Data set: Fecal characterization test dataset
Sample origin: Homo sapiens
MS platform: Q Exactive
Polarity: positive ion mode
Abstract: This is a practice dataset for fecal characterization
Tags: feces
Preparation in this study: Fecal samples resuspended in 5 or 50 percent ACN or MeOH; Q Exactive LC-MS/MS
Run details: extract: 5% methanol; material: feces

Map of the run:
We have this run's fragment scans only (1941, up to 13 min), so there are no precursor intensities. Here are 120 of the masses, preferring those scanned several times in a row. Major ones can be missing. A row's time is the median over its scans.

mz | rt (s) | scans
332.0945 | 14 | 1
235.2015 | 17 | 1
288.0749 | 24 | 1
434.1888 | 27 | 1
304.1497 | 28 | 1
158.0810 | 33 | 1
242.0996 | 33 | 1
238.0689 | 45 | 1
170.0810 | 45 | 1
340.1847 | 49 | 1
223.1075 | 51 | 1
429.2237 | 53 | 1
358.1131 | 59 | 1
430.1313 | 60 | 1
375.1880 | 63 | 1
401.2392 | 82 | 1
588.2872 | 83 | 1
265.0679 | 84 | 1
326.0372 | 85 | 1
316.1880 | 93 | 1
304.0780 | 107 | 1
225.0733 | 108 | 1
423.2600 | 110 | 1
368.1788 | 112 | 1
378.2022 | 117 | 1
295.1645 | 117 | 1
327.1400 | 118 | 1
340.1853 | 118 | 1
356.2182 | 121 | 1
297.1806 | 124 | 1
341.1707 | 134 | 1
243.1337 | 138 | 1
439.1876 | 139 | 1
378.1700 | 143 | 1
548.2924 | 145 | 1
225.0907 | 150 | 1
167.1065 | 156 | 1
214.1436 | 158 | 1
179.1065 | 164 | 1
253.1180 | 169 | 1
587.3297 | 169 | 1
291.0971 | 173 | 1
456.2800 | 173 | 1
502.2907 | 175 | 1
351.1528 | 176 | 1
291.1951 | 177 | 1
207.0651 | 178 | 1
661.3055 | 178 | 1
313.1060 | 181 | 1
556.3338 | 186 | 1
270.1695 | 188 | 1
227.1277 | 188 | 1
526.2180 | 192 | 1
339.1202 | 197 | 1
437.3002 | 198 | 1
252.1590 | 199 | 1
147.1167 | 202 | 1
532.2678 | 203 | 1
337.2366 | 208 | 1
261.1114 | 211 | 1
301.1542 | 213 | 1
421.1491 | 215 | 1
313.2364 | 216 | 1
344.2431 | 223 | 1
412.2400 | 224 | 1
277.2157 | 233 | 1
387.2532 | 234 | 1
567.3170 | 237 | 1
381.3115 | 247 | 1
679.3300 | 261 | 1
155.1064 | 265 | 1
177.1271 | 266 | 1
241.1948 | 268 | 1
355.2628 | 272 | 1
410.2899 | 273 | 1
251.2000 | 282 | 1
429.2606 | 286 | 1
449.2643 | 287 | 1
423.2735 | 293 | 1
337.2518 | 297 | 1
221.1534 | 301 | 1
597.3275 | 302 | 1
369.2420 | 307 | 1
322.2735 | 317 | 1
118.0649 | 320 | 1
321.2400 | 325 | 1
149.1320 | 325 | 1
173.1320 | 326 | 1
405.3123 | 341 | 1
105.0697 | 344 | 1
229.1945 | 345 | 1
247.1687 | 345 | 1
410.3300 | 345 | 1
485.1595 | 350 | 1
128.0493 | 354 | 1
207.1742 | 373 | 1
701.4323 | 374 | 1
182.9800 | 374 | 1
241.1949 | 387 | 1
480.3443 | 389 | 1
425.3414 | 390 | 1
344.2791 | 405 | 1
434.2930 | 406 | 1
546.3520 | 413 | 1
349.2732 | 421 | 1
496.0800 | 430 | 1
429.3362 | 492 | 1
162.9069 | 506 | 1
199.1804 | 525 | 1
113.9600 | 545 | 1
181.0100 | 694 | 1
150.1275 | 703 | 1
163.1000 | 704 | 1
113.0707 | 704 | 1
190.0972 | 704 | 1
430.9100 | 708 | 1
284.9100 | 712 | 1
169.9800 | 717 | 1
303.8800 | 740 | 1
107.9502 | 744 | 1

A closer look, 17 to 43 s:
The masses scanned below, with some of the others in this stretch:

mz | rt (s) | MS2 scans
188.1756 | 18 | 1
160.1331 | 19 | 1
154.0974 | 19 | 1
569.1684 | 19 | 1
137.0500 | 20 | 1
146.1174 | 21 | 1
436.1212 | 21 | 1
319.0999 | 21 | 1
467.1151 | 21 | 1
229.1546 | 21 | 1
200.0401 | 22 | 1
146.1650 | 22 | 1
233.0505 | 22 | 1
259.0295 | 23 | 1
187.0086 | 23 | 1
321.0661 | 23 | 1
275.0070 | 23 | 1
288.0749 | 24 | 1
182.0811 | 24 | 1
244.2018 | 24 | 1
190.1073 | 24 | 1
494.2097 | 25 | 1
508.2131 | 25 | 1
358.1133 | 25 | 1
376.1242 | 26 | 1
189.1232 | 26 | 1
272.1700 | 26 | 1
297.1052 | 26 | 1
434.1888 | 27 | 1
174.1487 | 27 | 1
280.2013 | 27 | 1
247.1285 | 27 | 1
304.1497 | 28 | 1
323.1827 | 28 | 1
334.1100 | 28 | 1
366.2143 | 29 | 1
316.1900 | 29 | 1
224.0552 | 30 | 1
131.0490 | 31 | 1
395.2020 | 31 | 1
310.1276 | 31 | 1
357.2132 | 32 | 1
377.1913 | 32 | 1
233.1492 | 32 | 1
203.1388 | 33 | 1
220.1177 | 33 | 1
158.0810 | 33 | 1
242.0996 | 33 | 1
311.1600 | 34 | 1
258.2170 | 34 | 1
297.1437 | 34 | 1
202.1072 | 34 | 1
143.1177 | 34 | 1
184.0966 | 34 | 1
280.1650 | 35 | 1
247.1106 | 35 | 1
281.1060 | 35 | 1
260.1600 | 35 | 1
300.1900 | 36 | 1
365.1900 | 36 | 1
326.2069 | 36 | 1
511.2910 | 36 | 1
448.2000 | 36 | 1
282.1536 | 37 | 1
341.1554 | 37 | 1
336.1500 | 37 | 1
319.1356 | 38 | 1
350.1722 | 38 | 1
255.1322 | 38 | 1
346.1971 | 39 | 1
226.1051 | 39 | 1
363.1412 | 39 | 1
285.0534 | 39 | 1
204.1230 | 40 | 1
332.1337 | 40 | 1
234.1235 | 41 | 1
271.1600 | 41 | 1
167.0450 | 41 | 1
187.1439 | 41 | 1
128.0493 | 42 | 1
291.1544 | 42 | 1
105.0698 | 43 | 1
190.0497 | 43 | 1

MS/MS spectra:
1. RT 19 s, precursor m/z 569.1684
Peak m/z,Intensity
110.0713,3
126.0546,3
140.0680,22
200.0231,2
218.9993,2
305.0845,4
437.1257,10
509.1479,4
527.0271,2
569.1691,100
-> Neutral losses: C2H4O2 to 509.1479, C5H8O4 to 437.1257. Fragments with one fitting formula: 126.0546 C6H8NO2+, 110.0713 C5H8N3+. No confident formula. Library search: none.

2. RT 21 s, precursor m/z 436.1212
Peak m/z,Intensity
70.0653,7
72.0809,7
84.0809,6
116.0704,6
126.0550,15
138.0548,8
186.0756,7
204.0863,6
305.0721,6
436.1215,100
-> Tentative formulas, best first: C13H27NO13P+, score 0.68; C18H23NNaO10+, score 0.25. If C13H27NO13P+: assigned ions: 204.0863 C8H14NO5+, 186.0756 C8H12NO4+, 138.0548 C7H8NO2+, 126.0550 C6H8NO2+, 116.0704 C5H10NO2+, 84.0809 C5H10N+, 72.0809 C4H10N+, 70.0653 C4H8N+. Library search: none.

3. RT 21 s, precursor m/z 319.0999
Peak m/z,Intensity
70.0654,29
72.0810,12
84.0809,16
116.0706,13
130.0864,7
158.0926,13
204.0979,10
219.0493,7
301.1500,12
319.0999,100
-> Fragments with one fitting formula: 158.0926 C6H12N3O2+, 130.0864 C6H12NO2+, 116.0706 C5H10NO2+, 84.0809 C5H10N+, 72.0810 C4H10N+, 70.0654 C4H8N+. No confident formula. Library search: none.

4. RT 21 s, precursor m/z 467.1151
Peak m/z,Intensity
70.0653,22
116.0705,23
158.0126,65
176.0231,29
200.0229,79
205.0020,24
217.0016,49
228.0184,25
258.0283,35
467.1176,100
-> Fragments with one fitting formula: 116.0705 C5H10NO2+, 70.0653 C4H8N+. No confident formula. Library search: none.

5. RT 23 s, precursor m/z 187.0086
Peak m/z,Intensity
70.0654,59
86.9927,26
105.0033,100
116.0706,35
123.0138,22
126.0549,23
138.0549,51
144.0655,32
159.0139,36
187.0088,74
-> Neutral losses: CO to 159.0139. No confident formula. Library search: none.

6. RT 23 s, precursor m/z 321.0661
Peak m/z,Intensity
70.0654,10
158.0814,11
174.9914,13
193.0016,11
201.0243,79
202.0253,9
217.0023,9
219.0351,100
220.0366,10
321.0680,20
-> Fragments with one fitting formula: 70.0654 C4H8N+. No confident formula. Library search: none.

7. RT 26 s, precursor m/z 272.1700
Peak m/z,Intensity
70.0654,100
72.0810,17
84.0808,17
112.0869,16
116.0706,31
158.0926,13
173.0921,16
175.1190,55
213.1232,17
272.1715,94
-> Tentative composition C11H22N5O3+. This scan alone may not settle the call.
Candidates for C11H21N5O3 [M+H]+, with the chance of each: NC(N)=NCCCC(N)C(=O)N1CCCC1C(=O)O 0.14; Prolylarginine, N=C(N)NCCCC(NC(=O)C1CCCN1)C(=O)O 0.06; none of these 0.80
Peak formulas, by exact mass: 70.0654: C4H8N+; 72.0810: C4H10N+; 84.0808: C5H10N+; 112.0869: C5H10N3+; 116.0706: C5H10NO2+; 158.0926: C6H12N3O2+; 173.0921: C7H13N2O3+ (C4H9N3 lost); 175.1190: C6H15N4O2+ (C5H7NO lost); 213.1232: C10H17N2O3+ (CH5N3 lost); 272.1715: C11H22N5O3+ (precursor)

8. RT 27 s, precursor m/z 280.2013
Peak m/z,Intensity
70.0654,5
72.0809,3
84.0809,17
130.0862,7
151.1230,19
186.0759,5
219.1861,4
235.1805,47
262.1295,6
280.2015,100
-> Tentative composition C15H26N3O2+.
Peak formulas, by exact mass: 70.0654: C4H8N+; 72.0809: C4H10N+; 84.0809: C5H10N+; 130.0862: C6H12NO2+; 151.1230: C9H15N2+; 219.1861: C14H23N2+ (CH3NO2 lost); 235.1805: C14H23N2O+ (CH3NO lost); 280.2015: C15H26N3O2+ (precursor)

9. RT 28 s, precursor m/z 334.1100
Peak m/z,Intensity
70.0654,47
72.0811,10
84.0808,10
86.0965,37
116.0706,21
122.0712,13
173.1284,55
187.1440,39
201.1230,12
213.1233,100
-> Fragments with one fitting formula: 122.0712 C6H8N3+, 116.0706 C5H10NO2+, 86.0965 C5H12N+, 84.0808 C5H10N+, 72.0811 C4H10N+, 70.0654 C4H8N+. No confident formula. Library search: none.

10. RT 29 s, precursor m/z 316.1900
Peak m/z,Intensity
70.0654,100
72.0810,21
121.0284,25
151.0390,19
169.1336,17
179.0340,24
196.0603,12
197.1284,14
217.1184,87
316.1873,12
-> Tentative composition C19H26NO3+.
Peak formulas, by exact mass: 70.0654: C4H8N+; 72.0810: C4H10N+; 121.0284: C7H5O2+; 151.0390: C8H7O3+; 316.1873: C19H26NO3+ (precursor)

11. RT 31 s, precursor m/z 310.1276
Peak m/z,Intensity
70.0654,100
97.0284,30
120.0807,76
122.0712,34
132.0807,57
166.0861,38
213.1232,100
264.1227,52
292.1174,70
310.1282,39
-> Tentative composition C15H20NO6+. This scan alone may not settle the call.
Peak formulas, by exact mass: 70.0654: C4H8N+; 97.0284: C5H5O2+; 120.0807: C8H10N+; 132.0807: C9H10N+; 166.0861: C9H12NO2+; 264.1227: C14H18NO4+ (CH2O2 lost); 292.1174: C15H18NO5+ (H2O lost); 310.1282: C15H20NO6+ (precursor)

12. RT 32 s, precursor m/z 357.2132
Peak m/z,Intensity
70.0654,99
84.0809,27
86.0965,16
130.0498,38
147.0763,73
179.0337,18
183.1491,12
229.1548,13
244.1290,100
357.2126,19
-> C16H29N4O5+; most likely C16H28N4O5 as [M+H]+. No structure assigned.
Candidates for C16H28N4O5 [M+H]+, with the chance of each: Leu-Pro-Gln, CC(C)CC(N)C(=O)N1CCCC1C(=O)NC(CCC(N)=O)C(=O)O 0.24; Ile-Pro-Gln, CCC(C)C(N)C(=O)N1CCCC1C(=O)NC(CCC(N)=O)C(=O)O 0.15; none of these 0.61
Peak formulas, by exact mass: 70.0654: C4H8N+; 84.0809: C5H10N+; 86.0965: C5H12N+; 130.0498: C5H8NO3+; 147.0763: C5H11N2O3+; 179.0337: C9H7O4+; 183.1491: C10H19N2O+; 229.1548: C11H21N2O3+; 244.1290: C10H18N3O4+; 357.2126: C16H29N4O5+ (precursor)

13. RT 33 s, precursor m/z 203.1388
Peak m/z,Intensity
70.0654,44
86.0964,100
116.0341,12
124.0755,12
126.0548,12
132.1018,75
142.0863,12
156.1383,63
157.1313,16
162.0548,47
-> C9H19N2O3+; most likely C9H18N2O3 as [M+H]+. No structure assigned. Likely class: Carboxylic acids and derivatives.
Candidates for C9H18N2O3 [M+H]+, with the chance of each: Ala-Leu, CC(C)CC(NC(=O)C(C)N)C(=O)O 0.06; 2-(3-aminopropanoylamino)-3-methylpentanoic acid, CCC(C)C(NC(=O)CCN)C(=O)O 0.05; Ala-Ile, CCC(C)C(NC(=O)C(C)N)C(=O)O 0.04; none of these 0.85
Peak formulas, by exact mass: 70.0654: C4H8N+; 86.0964: C5H12N+; 116.0341: C4H6NO3+ (C5H13N lost); 124.0755: C7H10NO+; 126.0548: C6H8NO2+; 132.1018: C6H14NO2+ (C3H5NO lost); 142.0863: C7H12NO2+ (C2H7NO lost)

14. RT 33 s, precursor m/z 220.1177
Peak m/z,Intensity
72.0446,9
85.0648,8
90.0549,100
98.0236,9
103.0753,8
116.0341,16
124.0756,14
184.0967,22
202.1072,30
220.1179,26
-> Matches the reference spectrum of pantothenic acid. Formula C9H17NO5, ion [M+H]+, structure CC(C)(CO)C(O)C(=O)NCCC(=O)O. Compound class: Organooxygen compounds.
Peak formulas, by exact mass: 72.0446: C3H6NO+; 85.0648: C5H9O+; 90.0549: C3H8NO2+; 98.0236: C4H4NO2+; 103.0753: C5H11O2+ (piece *C(O)C(C)(C)CO); 116.0341: C4H6NO3+ (piece *C(=O)NCCC(=O)O); 124.0756: C7H10NO+; 184.0967: C9H14NO3+ (2 H2O lost); 202.1072: C9H16NO4+ (H2O lost); 220.1179: C9H18NO5+ (precursor)

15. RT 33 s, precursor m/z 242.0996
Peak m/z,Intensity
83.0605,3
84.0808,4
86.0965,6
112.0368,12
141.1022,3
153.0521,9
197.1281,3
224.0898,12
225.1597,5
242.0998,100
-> Elutes with scan 14, and together they fit one molecule, C9H17NO5, as [M+H]+ there and [M+Na]+ here. [M+Na]+ of C9H17NO5; best candidate, uncertain: pantothenic acid, CC(C)(CO)C(O)C(=O)NCCC(=O)O. Likely class: Organooxygen compounds. This scan alone may not settle the call.
Candidates for C9H17NO5 [M+Na]+, with the chance of each: pantothenic acid, CC(C)(CO)C(O)C(=O)NCCC(=O)O 0.69; 3-[(2,4-dihydroxy-4-methylpentanoyl)amino]propanoic acid, CC(C)(O)CC(O)C(=O)NCCC(=O)O 0.06; CC(C)(CO)C(O)C(=O)OCCC(N)=O 0.05; none of these 0.20
Peak formulas, by exact mass: 84.0808: C5H10N+; 86.0965: C5H12N+; 112.0368: C3H7NNaO2+; 153.0521: C6H10NaO3+ (C3H7NO2 lost); 224.0898: C9H15NNaO4+ (H2O lost); 242.0998: C9H17NNaO5+ (precursor)

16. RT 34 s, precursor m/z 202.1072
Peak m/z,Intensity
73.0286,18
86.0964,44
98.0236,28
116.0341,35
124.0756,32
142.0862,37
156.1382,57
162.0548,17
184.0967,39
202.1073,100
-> Appears at about the same time as scan 14, and the two masses fit one molecule, C9H17NO5, as [M+H]+ there and [M+H-H2O]+ here. Likely pantothenic acid, CC(C)(CO)C(O)C(=O)NCCC(=O)O (C9H17NO5, [M+H-H2O]+). Likely class: Organooxygen compounds.
Candidates for C9H17NO5 [M+H-H2O]+, with the chance of each: pantothenic acid, CC(C)(CO)C(O)C(=O)NCCC(=O)O 0.83; none of these 0.17
Peak formulas, by exact mass: 73.0286: C3H5O2+; 86.0964: C5H12N+; 98.0236: C4H4NO2+; 116.0341: C4H6NO3+ (piece *C(=O)NCCC(=O)O); 124.0756: C7H10NO+ (C2H6O3 lost); 142.0862: C7H12NO2+ (C2H4O2 lost); 184.0967: C9H14NO3+ (H2O lost); 202.1073: C9H16NO4+ (precursor)

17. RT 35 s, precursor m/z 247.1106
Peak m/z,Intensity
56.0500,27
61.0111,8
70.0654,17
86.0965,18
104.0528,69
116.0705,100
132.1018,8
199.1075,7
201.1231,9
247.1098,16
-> [M+H]+ of C10H18N2O3S; probably Methionylproline, CSCCC(N)C(=O)N1CCCC1C(=O)O or a near isomer. Likely class: Carboxylic acids and derivatives.
Peak formulas, by exact mass: 56.0500: C3H6N+; 61.0111: C2H5S+; 70.0654: C4H8N+; 86.0965: C5H12N+; 104.0528: C4H10NS+; 116.0705: C5H10NO2+; 132.1018: C6H14NO2+; 199.1075: C9H15N2O3+ (CH4S lost); 201.1231: C9H17N2O3+ (CH2S lost); 247.1098: C10H19N2O3S+ (precursor)

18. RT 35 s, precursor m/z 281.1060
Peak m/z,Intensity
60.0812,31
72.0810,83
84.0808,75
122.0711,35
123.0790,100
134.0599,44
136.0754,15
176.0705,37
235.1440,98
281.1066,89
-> Tentative composition C12H17N4O2S+.
Candidates, with the chance of each: Cc1ncc(Cn2c(C)c(CCO)sc2=O)c(N)n1 as [M+H]+ 0.22; Cc1ncc(C[n+]2csc(C(O)CO)c2C)c(N)n1 as [M]+ 0.06; none of these 0.72
Peak formulas, by exact mass: 60.0812: C3H10N+; 72.0810: C4H10N+; 84.0808: C5H10N+; 122.0711: C6H8N3+; 123.0790: C6H9N3+•; 134.0599: C8H8NO+; 136.0754: C8H10NO+; 176.0705: C10H10NO2+; 281.1066: C12H17N4O2S+ (precursor)

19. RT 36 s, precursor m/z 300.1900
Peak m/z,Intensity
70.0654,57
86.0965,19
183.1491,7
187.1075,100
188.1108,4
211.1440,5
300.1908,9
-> C14H26N3O4+; most likely C14H25N3O4 as [M+H]+. No structure assigned.
Candidates for C14H25N3O4 [M+H]+, with the chance of each: Ile-Pro-Ala, CCC(C)C(N)C(=O)N1CCCC1C(=O)NC(C)C(=O)O 0.16; Leu-Pro-Ala, CC(C)CC(N)C(=O)N1CCCC1C(=O)NC(C)C(=O)O 0.11; none of these 0.73
Peak formulas, by exact mass: 70.0654: C4H8N+; 86.0965: C5H12N+; 183.1491: C10H19N2O+; 187.1075: C8H15N2O3+; 211.1440: C11H19N2O2+ (C3H7NO2 lost); 300.1908: C14H26N3O4+ (precursor)

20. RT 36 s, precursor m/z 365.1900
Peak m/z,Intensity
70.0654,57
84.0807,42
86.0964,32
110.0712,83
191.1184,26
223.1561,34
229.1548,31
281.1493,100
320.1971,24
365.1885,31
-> Tentative composition C15H29N2O8+. This scan alone may not settle the call.
Peak formulas, by exact mass: 70.0654: C4H8N+; 84.0807: C5H10N+; 86.0964: C5H12N+; 191.1184: C11H15N2O+; 223.1561: C13H21NO2+•; 229.1548: C11H21N2O3+; 281.1493: C14H21N2O4+; 365.1885: C15H29N2O8+ (precursor)

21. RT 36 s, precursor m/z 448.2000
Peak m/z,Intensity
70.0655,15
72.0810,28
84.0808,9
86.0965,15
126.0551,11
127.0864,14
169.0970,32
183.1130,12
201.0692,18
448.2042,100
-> Fragments with one fitting formula: 169.0970 C8H13N2O2+, 127.0864 C6H11N2O+, 126.0551 C6H8NO2+, 86.0965 C5H12N+, 84.0808 C5H10N+, 72.0810 C4H10N+, 70.0655 C4H8N+. Tentative formulas, best first: C21H30N5O4S+, score 0.40. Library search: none.

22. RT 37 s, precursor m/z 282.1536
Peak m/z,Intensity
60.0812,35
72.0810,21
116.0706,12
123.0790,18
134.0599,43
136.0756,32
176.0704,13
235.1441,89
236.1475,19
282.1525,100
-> Fragments with one fitting formula: 136.0756 C8H10NO+, 116.0706 C5H10NO2+, 72.0810 C4H10N+, 60.0812 C3H10N+. No confident formula. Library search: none.

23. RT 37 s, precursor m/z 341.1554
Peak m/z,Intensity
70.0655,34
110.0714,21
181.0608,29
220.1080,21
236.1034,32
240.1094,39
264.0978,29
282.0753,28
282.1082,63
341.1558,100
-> Fragments with one fitting formula: 110.0714 C5H8N3+, 70.0655 C4H8N+. Tentative formulas, best first: C13H21N6O5+, score 0.17. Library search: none.

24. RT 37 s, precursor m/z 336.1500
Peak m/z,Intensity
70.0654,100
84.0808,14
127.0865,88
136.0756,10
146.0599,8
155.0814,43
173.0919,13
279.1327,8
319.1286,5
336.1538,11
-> Fragments with one fitting formula: 173.0919 C7H13N2O3+, 155.0814 C7H11N2O2+, 136.0756 C8H10NO+, 127.0865 C6H11N2O+, 84.0808 C5H10N+, 70.0654 C4H8N+. Tentative formulas, best first: C11H22N5O7+, score 0.09. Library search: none.

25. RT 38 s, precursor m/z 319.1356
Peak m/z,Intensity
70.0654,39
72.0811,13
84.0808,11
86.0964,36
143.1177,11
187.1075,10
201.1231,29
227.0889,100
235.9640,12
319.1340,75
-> Fragments with one fitting formula: 143.1177 C7H15N2O+, 86.0964 C5H12N+, 84.0808 C5H10N+, 72.0811 C4H10N+, 70.0654 C4H8N+. No confident formula. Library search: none.

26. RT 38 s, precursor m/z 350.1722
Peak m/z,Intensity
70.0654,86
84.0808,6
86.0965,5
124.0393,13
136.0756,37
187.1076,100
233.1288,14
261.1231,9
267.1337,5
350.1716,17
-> Tentatively Tyr-Pro-Ala, CC(NC(=O)C1CCCN1C(=O)C(N)Cc1ccc(O)cc1)C(=O)O or a related isomer (C17H23N3O5, [M+H]+).
Peak formulas, by exact mass: 70.0654: C4H8N+; 84.0808: C5H10N+; 86.0965: C5H12N+; 124.0393: C6H6NO2+; 136.0756: C8H10NO+; 187.1076: C8H15N2O3+; 233.1288: C13H17N2O2+; 261.1231: C14H17N2O3+ (C3H7NO2 lost); 267.1337: C13H19N2O4+ (C4H5NO lost); 350.1716: C17H24N3O5+ (precursor)

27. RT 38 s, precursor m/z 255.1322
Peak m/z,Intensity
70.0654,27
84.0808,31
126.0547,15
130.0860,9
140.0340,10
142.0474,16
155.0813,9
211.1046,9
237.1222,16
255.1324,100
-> Tentative composition C12H19N2O4+. The call may need more than this one scan.
Candidates for C12H18N2O4 [M+H]+, with the chance of each: Pyridosine, Cc1cc(=O)c(O)cn1CCCCC(N)C(=O)O 0.16; Furosine, NC(CCCCNCC(=O)c1ccco1)C(=O)O 0.05; Cc1c(O)c(=O)ccn1CCCCC(N)C(=O)O 0.03; none of these 0.76
Peak formulas, by exact mass: 70.0654: C4H8N+; 84.0808: C5H10N+; 126.0547: C6H8NO2+; 130.0860: C6H12NO2+; 140.0340: C6H6NO3+; 155.0813: C7H11N2O2+; 255.1324: C12H19N2O4+ (precursor)

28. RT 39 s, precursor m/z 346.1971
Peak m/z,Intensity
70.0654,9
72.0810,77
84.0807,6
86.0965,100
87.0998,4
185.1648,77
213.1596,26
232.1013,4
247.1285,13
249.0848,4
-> Tentatively Leu-Asp-Val, CC(C)CC(N)C(=O)NC(CC(=O)O)C(=O)NC(C(=O)O)C(C)C or a related isomer (C15H27N3O6, [M+H]+). Likely class: Polypeptides.
Peak formulas, by exact mass: 70.0654: C4H8N+; 72.0810: C4H10N+; 84.0807: C5H10N+; 86.0965: C5H12N+; 185.1648: C10H21N2O+; 213.1596: C11H21N2O2+; 247.1285: C10H19N2O5+ (C5H9NO lost)

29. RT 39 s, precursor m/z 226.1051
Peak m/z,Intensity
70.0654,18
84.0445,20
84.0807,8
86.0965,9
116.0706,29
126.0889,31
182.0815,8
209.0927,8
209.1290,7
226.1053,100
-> Tentative composition C9H17NNaO4+.
Candidates for C9H17NO4 [M+Na]+, with the chance of each: 4-(5-hydroxypentylamino)-4-oxobutanoic acid, O=C(O)CCC(=O)NCCCCCO 0.20; none of these 0.80
Peak formulas, by exact mass: 70.0654: C4H8N+; 84.0445: C4H6NO+; 84.0807: C5H10N+; 86.0965: C5H12N+; 116.0706: C5H10NO2+; 126.0889: C5H13NNaO+; 226.1053: C9H17NNaO4+ (precursor)

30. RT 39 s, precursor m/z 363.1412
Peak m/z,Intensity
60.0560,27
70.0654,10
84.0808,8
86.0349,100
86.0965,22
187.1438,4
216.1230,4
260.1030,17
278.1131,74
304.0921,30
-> Fragments with one fitting formula: 86.0965 C5H12N+, 84.0808 C5H10N+, 70.0654 C4H8N+. No confident formula. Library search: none.

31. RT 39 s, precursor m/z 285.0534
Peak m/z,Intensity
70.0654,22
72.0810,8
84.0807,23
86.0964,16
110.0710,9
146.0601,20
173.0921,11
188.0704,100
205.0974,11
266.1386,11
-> Likely 3-(1H-indol-3-yl)-2-(sulfoamino)propanoic acid, O=C(O)C(Cc1c[nH]c2ccccc12)NS(=O)(=O)O (C11H12N2O5S, [M+H]+).
Candidates for C11H12N2O5S [M+H]+, with the chance of each: 3-(1H-indol-3-yl)-2-(sulfoamino)propanoic acid, O=C(O)C(Cc1c[nH]c2ccccc12)NS(=O)(=O)O 0.71; none of these 0.29
Peak formulas, by exact mass: 70.0654: C4H8N+; 84.0807: C5H10N+; 146.0601: C9H8NO+; 188.0704: C11H10NO2+ (piece *C(Cc1c[nH]c2ccccc12)C(=O)O); 205.0974: C11H13N2O2+ (piece *NC(Cc1c[nH]c2ccccc12)C(=O)O)

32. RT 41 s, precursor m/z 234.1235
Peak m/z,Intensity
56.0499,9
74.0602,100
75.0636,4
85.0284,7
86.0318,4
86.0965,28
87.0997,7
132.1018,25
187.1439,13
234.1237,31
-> Tentative composition C12H16N3O2+. The call may need more than this one scan.
Peak formulas, by exact mass: 56.0499: C3H6N+; 74.0602: C3H8NO+; 85.0284: C4H5O2+; 86.0965: C5H12N+; 234.1237: C12H16N3O2+ (precursor)

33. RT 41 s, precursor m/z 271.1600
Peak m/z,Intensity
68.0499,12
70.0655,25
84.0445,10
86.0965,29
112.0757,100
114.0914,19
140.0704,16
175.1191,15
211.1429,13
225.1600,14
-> Fragments with one fitting formula: 114.0914 C6H12NO+, 112.0757 C6H10NO+, 86.0965 C5H12N+, 84.0445 C4H6NO+, 70.0655 C4H8N+, 68.0499 C4H6N+. No confident formula. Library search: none.

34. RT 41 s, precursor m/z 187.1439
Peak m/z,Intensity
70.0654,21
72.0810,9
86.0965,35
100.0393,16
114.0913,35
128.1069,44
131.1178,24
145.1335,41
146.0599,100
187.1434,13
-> C9H19N2O2+; most likely C9H18N2O2 as [M+H]+. No structure assigned.
Candidates for C9H18N2O2 [M+H]+, with the chance of each: N-(5-acetamidopentyl)acetamide, CC(=O)NCCCCCNC(C)=O 0.14; N-(4-acetamidobutyl)propanamide, CCC(=O)NCCCCNC(C)=O (in silico) 0.05; none of these 0.81
Peak formulas, by exact mass: 70.0654: C4H8N+; 72.0810: C4H10N+; 86.0965: C5H12N+; 100.0393: C4H6NO2+ (C5H13N lost); 114.0913: C6H12NO+ (C3H7NO lost); 128.1069: C7H14NO+ (C2H5NO lost); 131.1178: C6H15N2O+ (C3H4O lost); 145.1335: C7H17N2O+ (C2H2O lost); 187.1434: C9H19N2O2+ (precursor)

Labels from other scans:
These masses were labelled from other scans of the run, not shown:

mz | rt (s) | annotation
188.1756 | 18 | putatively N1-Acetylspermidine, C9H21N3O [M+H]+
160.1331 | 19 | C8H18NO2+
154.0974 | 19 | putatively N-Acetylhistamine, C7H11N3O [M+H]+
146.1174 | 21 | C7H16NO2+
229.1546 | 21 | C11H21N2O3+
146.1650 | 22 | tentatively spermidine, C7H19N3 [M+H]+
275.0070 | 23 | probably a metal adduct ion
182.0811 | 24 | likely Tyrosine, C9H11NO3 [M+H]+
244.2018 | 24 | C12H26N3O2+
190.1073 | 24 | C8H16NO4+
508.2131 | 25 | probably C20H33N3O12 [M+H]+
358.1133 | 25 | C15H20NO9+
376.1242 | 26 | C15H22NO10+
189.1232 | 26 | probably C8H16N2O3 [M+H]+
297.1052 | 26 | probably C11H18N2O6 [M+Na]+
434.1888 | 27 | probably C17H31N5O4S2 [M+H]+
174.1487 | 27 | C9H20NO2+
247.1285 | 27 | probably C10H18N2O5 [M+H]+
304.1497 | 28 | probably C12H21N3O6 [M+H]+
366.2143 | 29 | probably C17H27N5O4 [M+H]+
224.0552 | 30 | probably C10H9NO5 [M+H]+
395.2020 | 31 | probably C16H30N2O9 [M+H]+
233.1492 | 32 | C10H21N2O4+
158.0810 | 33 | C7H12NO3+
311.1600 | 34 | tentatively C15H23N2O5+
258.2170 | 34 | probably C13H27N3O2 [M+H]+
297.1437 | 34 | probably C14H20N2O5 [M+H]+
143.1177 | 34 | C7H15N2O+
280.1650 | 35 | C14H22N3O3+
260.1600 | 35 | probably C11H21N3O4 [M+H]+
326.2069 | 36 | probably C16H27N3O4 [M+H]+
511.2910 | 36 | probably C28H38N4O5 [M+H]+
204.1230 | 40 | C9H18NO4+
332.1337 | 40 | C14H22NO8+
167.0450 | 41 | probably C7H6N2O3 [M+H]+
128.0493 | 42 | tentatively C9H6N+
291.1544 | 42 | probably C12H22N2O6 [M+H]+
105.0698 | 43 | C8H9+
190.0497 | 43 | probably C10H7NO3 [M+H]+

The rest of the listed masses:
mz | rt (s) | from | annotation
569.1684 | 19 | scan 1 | no label
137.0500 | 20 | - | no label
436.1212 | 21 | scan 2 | no label
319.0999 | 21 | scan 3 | no label
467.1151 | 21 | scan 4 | no label
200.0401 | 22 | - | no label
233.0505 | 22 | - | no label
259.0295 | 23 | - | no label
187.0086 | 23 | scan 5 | no label
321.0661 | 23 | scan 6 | no label
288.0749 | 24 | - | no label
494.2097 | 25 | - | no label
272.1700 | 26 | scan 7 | tentatively C11H22N5O3+
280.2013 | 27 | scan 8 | tentatively C15H26N3O2+
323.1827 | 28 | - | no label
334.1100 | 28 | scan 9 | no label
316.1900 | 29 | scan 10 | tentatively C19H26NO3+
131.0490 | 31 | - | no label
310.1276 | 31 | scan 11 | tentatively C15H20NO6+
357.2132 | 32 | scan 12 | probably C16H28N4O5 [M+H]+
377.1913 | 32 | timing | probably [M+H-H2O]+ of the molecule that gives 395.2020 (C16H30N2O9)
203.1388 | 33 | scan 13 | probably C9H18N2O3 [M+H]+
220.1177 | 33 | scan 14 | putatively pantothenic acid, C9H17NO5 [M+H]+
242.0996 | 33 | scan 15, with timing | probably [M+Na]+ of the molecule that gives 220.1177 (putatively pantothenic acid)
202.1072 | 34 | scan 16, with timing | probably [M+H-H2O]+ of the molecule that gives 220.1177 (putatively pantothenic acid)
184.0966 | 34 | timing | probably [M+H-2H2O]+ of the molecule that gives 220.1177 (putatively pantothenic acid)
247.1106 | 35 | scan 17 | likely Methionylproline or an isomer, C10H18N2O3S [M+H]+
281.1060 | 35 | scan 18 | tentatively C12H17N4O2S+
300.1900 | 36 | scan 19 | probably C14H25N3O4 [M+H]+
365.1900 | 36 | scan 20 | tentatively C15H29N2O8+
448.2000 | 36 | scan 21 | no label
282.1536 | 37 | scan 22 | no label
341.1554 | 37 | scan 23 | no label
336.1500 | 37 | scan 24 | no label
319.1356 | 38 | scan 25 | no label
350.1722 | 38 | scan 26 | tentatively Tyr-Pro-Ala or an isomer, C17H23N3O5 [M+H]+
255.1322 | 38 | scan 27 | tentatively C12H19N2O4+
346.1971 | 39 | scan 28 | tentatively Leu-Asp-Val or an isomer, C15H27N3O6 [M+H]+
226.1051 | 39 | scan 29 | tentatively C9H17NNaO4+
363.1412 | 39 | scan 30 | no label
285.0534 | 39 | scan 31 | likely 3-(1H-indol-3-yl)-2-(sulfoamino)propanoic acid, C11H12N2O5S [M+H]+
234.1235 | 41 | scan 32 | tentatively C12H16N3O2+
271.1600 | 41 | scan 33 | no label
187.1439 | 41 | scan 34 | probably C9H18N2O2 [M+H]+

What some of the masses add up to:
- At 31 s, 2 masses probably come from one molecule, C16H30N2O9: 395.2020 [M+H]+ and 377.1913 [M+H-H2O]+.
- At 33 s, 4 masses probably come from one molecule, putatively pantothenic acid (C9H17NO5): 220.1177 [M+H]+, 242.0996 [M+Na]+, 202.1072 [M+H-H2O]+ and 184.0966 [M+H-2H2O]+.